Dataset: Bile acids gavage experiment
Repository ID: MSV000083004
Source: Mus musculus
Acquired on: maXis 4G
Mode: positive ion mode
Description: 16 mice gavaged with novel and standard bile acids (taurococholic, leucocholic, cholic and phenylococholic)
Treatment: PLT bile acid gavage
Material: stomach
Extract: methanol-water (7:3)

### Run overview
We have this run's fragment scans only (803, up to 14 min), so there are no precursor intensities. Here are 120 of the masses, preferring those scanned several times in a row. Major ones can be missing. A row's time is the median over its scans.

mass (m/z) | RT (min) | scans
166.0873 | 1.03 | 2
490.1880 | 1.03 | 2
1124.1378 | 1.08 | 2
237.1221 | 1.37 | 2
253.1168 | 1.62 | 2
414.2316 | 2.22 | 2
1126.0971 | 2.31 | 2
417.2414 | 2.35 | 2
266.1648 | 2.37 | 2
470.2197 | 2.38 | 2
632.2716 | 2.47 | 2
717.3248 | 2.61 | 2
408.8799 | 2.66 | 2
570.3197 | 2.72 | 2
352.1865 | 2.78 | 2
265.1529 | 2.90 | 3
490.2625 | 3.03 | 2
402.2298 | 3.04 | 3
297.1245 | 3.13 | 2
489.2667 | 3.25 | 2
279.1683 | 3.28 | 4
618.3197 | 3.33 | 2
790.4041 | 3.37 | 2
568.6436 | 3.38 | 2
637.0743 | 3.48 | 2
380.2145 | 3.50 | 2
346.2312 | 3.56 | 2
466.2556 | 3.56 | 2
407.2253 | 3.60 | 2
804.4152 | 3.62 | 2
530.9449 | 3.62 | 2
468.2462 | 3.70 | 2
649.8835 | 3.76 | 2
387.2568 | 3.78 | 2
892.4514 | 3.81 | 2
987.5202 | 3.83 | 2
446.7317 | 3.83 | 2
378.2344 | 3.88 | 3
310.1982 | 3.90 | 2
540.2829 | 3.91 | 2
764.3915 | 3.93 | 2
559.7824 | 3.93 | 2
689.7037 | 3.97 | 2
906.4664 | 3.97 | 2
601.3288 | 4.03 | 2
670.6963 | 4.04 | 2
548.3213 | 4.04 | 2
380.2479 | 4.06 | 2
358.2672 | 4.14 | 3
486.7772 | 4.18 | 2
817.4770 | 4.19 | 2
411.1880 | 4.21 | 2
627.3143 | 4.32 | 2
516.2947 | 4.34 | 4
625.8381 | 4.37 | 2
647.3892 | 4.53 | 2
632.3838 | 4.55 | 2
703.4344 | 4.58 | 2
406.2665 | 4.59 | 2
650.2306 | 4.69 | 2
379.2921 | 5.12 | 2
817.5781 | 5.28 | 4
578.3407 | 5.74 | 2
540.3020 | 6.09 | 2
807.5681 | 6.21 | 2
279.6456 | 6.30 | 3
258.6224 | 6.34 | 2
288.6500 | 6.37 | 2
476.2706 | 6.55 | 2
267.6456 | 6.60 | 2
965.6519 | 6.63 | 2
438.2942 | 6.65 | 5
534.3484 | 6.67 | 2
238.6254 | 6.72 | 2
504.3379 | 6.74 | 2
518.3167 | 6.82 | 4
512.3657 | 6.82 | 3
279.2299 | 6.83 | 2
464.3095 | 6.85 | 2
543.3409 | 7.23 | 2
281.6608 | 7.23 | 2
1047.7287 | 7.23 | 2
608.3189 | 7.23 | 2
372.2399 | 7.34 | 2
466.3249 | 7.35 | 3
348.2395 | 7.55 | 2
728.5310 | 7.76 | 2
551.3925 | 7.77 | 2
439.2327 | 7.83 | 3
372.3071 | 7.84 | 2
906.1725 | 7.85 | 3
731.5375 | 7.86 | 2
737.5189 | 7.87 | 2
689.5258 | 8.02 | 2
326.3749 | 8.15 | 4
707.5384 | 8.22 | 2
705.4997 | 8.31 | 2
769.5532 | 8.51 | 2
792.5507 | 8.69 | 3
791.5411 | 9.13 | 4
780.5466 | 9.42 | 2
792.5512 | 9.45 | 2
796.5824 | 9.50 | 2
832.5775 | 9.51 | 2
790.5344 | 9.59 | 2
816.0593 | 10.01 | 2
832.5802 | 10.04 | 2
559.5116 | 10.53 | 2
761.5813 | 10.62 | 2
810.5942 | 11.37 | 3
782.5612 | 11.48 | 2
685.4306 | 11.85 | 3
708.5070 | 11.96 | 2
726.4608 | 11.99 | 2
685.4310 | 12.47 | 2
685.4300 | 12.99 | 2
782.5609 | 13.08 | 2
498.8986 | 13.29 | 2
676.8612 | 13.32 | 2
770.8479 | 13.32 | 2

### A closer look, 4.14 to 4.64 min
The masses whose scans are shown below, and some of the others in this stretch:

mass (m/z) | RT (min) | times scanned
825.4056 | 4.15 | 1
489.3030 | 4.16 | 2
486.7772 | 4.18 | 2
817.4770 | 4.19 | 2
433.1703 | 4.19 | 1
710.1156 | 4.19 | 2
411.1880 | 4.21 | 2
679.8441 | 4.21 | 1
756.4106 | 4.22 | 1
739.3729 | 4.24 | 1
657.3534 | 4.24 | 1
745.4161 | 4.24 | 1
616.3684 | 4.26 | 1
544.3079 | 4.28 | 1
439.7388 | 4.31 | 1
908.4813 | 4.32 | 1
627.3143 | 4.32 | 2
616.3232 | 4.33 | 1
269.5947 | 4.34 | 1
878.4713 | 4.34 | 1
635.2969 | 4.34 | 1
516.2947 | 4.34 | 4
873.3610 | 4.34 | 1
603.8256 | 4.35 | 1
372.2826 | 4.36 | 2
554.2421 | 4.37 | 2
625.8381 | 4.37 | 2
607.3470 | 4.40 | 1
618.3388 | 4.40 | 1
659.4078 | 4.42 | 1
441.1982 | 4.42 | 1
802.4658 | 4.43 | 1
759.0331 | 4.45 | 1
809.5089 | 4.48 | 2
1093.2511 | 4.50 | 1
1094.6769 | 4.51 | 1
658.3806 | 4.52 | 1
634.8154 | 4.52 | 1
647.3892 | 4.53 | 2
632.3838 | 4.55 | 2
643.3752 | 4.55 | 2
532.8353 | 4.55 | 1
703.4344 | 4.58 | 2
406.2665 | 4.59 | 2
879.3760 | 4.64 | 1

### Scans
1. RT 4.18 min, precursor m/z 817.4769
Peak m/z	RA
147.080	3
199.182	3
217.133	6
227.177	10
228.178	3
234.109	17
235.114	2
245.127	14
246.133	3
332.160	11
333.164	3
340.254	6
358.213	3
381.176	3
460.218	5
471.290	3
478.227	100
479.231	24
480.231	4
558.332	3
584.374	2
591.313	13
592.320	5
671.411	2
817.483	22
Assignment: Likely formula C40H64N8O10 ([M+H]+, ion C40H65N8O10+). Estimated probability 0.73.
Peak formulas, by exact mass: 227.177 C12H23N2O2+ | 340.254 C13H34N5O5+ | 592.320 C30H46N3O9+ | 817.483 C40H65N8O10+ (precursor)

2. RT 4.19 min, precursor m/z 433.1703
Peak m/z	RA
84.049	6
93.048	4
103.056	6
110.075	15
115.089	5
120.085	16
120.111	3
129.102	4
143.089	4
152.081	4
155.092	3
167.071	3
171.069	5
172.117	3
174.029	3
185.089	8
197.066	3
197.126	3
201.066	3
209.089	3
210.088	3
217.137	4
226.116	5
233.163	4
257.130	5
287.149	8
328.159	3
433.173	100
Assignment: Composition C23H26N2NaO5+; not identified further. Another ion of the same compound would help confirm this.

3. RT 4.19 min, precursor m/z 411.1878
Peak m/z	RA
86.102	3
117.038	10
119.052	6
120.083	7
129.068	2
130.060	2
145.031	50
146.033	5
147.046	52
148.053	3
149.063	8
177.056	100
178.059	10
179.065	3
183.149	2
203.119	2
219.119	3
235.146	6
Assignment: Composition C23H27N2O5+; not identified further. This scan alone may not settle the call. Some main peaks are unassigned, so the spectrum may be mixed.

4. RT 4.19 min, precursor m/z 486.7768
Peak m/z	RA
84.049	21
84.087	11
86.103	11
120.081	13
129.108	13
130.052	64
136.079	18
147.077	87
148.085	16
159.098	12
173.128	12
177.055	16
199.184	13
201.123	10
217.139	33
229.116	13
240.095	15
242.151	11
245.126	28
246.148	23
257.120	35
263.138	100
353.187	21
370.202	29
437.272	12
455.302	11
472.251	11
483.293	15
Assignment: Low-mass fragments fit 120.081 C8H10N+. No formula scored well. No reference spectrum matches.

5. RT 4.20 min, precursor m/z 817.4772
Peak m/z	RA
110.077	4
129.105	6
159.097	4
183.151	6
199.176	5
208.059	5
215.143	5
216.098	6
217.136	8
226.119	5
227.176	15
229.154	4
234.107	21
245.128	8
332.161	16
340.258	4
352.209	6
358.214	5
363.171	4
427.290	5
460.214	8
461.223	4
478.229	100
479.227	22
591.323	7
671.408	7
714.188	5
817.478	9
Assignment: Best ion formula, uncertain: C40H65N8O10+. This scan alone may not settle the call. Estimated probability 0.72.
Peak formulas, by exact mass: 215.143 C15H19O+ | 226.119 C10H16N3O3+ | 227.176 C12H23N2O2+ | 358.214 C20H28N3O3+ | 460.214 C17H30N7O8+ | 817.478 C40H65N8O10+ (precursor)

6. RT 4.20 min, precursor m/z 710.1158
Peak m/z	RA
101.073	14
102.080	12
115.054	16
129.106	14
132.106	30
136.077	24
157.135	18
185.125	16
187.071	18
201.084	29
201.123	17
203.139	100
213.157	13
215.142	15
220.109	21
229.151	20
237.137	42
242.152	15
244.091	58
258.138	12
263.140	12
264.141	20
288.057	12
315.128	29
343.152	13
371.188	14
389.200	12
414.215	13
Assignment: Low-mass fragments fit 157.135 C8H17N2O+, 136.077 C8H10NO+, 115.054 C9H7+. Possible markers: 136.077 (tyrosine immonium). No formula scored well. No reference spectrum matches.

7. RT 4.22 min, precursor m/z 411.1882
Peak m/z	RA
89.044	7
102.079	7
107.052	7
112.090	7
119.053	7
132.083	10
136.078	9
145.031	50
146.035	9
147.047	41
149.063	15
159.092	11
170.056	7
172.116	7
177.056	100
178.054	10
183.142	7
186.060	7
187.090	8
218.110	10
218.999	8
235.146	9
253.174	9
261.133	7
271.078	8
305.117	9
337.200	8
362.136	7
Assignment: Likely formula C23H26N2O5 ([M+H]+, ion C23H27N2O5+). Some main peaks are unassigned, so the spectrum may be mixed.

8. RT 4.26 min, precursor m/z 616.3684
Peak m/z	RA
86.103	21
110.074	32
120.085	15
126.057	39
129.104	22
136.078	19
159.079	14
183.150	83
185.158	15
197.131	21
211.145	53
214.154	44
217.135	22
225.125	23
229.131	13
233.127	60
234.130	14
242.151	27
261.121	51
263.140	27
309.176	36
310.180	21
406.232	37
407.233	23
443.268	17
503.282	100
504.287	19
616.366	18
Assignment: No formula scored well. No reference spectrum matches.

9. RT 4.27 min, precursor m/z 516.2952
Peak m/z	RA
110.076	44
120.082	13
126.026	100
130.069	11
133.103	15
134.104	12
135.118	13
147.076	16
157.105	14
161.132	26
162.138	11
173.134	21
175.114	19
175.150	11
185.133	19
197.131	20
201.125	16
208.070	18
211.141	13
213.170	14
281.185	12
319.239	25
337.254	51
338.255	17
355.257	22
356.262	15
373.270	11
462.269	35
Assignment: Composition C26H46NO7S+; not identified further.

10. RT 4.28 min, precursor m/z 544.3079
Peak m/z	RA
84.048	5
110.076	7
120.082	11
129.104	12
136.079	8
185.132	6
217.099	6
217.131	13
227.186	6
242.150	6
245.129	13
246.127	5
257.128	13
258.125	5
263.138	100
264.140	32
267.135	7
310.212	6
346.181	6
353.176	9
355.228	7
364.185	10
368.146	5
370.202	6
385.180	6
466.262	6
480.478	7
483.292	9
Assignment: Low-mass fragments fit 129.104 C6H13N2O+, 120.082 C8H10N+. No formula scored well. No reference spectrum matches.

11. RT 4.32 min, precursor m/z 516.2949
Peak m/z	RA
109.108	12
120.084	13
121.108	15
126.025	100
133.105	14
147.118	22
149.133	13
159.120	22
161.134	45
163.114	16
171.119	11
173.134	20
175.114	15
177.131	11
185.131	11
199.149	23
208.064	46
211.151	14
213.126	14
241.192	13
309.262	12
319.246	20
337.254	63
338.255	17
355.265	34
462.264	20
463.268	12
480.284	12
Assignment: Composition C26H46NO7S+; not identified further. Estimated probability 0.98. Likely class: Steroids and steroid derivatives.
Peak formulas, by exact mass: 120.084 C5H14NS+ | 133.105 C7H17S+ | 147.118 C11H15+ | 149.133 C11H17+ | 159.120 C9H19S+ | 161.134 C12H17+ | 163.114 C8H19OS+ | 173.134 C13H17+ | 177.131 C9H21OS+ | 199.149 C15H19+ | 208.064 C7H14NO4S+ | 211.151 C13H23S+ | 309.262 C20H37S+ | 337.254 C24H33O+

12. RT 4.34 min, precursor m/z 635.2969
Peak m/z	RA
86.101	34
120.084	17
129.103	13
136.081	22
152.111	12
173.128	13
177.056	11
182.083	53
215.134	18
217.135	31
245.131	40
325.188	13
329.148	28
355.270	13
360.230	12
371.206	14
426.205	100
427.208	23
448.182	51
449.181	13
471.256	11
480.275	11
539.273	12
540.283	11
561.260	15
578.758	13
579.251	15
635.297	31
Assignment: Best ion formula, uncertain: C24H43N8O12+. This spectrum alone may not be enough to confirm it. Estimated probability 0.63.
Peak formulas, by exact mass: 129.103 C6H13N2O+ | 173.128 C8H17N2O2+ | 177.056 C10H9O3+ | 182.083 C12H10N2+• | 217.135 C13H17N2O+ | 355.270 C18H35N4O3+ | 360.230 C20H30N3O3+ | 480.275 C18H38N7O8+ | 540.283 C19H40N8O10+• | 561.260 C21H37N8O10+ | 635.297 C24H43N8O12+ (precursor)

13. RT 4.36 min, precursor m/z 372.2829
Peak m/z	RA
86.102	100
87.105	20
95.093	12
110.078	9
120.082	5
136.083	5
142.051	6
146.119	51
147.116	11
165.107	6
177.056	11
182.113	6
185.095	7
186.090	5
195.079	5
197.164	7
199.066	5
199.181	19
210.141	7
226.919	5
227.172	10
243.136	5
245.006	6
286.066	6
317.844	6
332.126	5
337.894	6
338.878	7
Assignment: Composition C19H38N3O4+; not identified further. This scan alone may not settle the call. Some main peaks are unassigned, so the spectrum may be mixed.

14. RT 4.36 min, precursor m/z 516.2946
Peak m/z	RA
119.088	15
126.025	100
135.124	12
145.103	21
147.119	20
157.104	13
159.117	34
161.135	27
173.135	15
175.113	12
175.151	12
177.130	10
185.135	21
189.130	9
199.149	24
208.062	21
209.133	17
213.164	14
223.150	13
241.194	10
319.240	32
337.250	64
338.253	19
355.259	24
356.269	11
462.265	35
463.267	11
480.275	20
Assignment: Composition C26H46NO7S+; not identified further.

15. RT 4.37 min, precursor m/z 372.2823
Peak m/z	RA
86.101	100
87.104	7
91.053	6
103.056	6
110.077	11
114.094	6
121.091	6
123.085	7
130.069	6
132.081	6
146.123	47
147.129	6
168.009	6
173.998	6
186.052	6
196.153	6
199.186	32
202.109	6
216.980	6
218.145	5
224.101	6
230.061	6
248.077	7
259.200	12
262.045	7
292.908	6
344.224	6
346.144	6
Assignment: Best ion formula, uncertain: C19H38N3O4+. This scan alone may not settle the call. Some main peaks are unassigned, so the spectrum may be mixed.

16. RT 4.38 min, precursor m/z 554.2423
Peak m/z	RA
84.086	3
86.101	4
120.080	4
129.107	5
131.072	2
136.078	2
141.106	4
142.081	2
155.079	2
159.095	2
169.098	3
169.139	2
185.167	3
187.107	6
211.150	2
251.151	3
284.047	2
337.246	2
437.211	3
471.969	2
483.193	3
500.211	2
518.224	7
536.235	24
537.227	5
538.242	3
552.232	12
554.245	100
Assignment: Precursor loses H2O to 536.235, 2 H2O to 518.224. No formula scored well. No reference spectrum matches.

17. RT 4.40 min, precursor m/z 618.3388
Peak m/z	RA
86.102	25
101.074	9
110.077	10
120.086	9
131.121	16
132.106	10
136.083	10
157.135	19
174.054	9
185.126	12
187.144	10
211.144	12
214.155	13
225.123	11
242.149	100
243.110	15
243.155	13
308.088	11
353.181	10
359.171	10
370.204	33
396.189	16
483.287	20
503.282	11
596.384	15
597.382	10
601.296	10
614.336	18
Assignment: Low-mass fragments fit 157.135 C8H17N2O+. No formula scored well. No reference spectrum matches.

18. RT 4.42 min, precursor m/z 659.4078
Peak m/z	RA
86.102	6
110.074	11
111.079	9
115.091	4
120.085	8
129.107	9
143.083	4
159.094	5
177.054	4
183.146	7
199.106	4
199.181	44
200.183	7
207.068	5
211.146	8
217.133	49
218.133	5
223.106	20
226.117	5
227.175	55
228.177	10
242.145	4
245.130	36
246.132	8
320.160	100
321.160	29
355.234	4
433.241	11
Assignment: Likely formula C34H54N6O7 ([M+H]+, ion C34H55N6O7+). Estimated probability 0.96. Likely class: Polypeptides.
Peak formulas, by exact mass: 199.181 C11H23N2O+ | 207.068 C12H7N4+ | 211.146 C11H19N2O2+ | 227.175 C12H23N2O2+ | 242.145 C6H20N5O5+ | 245.130 C14H17N2O2+ | 433.241 C17H33N6O7+

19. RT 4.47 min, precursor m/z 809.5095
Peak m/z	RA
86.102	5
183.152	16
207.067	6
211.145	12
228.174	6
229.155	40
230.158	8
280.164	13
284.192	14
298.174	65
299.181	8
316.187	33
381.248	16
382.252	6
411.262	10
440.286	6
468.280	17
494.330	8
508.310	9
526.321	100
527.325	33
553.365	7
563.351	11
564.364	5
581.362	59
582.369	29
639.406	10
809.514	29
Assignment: Best ion formula, uncertain: C39H69N8O10+. Estimated probability 0.58.
Peak formulas, by exact mass: 207.067 C12H7N4+ | 211.145 C11H19N2O2+ | 228.174 C16H22N+ | 229.155 C11H21N2O3+ | 284.192 C9H26N5O5+ | 581.362 C23H49N8O9+ | 809.514 C39H69N8O10+ (precursor)

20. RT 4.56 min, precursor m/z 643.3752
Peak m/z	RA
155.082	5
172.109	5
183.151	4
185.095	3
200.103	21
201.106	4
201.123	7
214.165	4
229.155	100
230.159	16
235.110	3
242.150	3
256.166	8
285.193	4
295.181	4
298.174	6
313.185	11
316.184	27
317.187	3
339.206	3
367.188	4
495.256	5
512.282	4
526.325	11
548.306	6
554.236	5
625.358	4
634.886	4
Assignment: Best ion formula, uncertain: C33H51N6O7+. This spectrum alone may not be enough to confirm it. Estimated probability 0.69.
Peak formulas, by exact mass: 155.082 C7H11N2O2+ | 172.109 C7H14N3O2+ | 200.103 C8H14N3O3+ | 201.123 C9H17N2O3+ | 214.165 C9H20N5O+ | 229.155 C11H21N2O3+ | 256.166 C12H22N3O3+ | 285.193 C13H25N4O3+ | 295.181 C19H23N2O+ | 495.256 C22H35N6O7+ | 548.306 C27H42N5O7+

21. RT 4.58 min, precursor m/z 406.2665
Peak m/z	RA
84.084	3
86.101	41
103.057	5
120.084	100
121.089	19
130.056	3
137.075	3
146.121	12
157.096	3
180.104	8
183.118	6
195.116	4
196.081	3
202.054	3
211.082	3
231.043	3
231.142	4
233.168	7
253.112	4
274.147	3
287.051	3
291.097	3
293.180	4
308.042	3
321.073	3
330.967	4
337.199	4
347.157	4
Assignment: Best ion formula, uncertain: C22H36N3O4+. Some main peaks are unassigned, so the spectrum may be mixed.

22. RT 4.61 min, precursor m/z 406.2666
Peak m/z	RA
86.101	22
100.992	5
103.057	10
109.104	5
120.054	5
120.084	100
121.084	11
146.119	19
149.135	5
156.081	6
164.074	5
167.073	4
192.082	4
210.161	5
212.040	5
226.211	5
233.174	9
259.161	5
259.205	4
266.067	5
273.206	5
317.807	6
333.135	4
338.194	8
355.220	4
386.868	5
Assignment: Likely formula C22H35N3O4 ([M+H]+, ion C22H36N3O4+). Some main peaks are unassigned, so the spectrum may be mixed.

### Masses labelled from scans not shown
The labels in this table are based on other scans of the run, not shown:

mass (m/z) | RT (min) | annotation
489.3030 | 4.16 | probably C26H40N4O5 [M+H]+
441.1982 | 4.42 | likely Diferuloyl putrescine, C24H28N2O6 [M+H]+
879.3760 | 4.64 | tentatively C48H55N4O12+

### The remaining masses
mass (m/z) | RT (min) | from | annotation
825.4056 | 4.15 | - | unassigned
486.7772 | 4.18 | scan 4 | unassigned
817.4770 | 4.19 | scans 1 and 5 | probably C40H64N8O10 [M+H]+
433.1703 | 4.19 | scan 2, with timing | probably [M+Na]+ of the molecule that gives 411.1880 (C23H26N2O5)
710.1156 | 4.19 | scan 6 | unassigned
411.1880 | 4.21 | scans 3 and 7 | probably C23H26N2O5 [M+H]+ (the spectrum may be mixed)
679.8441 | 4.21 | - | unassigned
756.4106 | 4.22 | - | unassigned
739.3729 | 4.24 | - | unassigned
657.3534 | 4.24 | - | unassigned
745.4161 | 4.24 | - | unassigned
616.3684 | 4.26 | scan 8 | unassigned
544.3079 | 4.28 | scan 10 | unassigned
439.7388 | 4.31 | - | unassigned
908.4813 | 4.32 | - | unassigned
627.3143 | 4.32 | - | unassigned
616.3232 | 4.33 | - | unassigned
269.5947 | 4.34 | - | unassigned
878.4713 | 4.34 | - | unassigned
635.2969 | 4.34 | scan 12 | tentatively C24H43N8O12+
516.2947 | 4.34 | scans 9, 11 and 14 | probably C26H46NO7S+
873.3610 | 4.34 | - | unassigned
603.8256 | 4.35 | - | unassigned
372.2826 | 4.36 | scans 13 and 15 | probably C19H38N3O4+ (the spectrum may be mixed)
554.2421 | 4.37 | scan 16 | unassigned
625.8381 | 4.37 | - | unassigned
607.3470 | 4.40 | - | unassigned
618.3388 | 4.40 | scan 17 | unassigned
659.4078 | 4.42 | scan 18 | probably C34H54N6O7 [M+H]+
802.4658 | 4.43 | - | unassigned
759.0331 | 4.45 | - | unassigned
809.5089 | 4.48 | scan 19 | tentatively C39H69N8O10+
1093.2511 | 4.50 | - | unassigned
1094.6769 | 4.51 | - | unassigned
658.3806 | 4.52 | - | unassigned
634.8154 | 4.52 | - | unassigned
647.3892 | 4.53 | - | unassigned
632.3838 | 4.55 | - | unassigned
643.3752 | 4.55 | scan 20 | tentatively C33H51N6O7+
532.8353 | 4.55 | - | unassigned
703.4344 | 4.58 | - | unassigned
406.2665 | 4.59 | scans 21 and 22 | probably C22H35N3O4 [M+H]+ (the spectrum may be mixed)

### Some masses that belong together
- At 4.21 min, 2 masses probably come from one molecule, C23H26N2O5: 411.1880 [M+H]+ and 433.1703 [M+Na]+.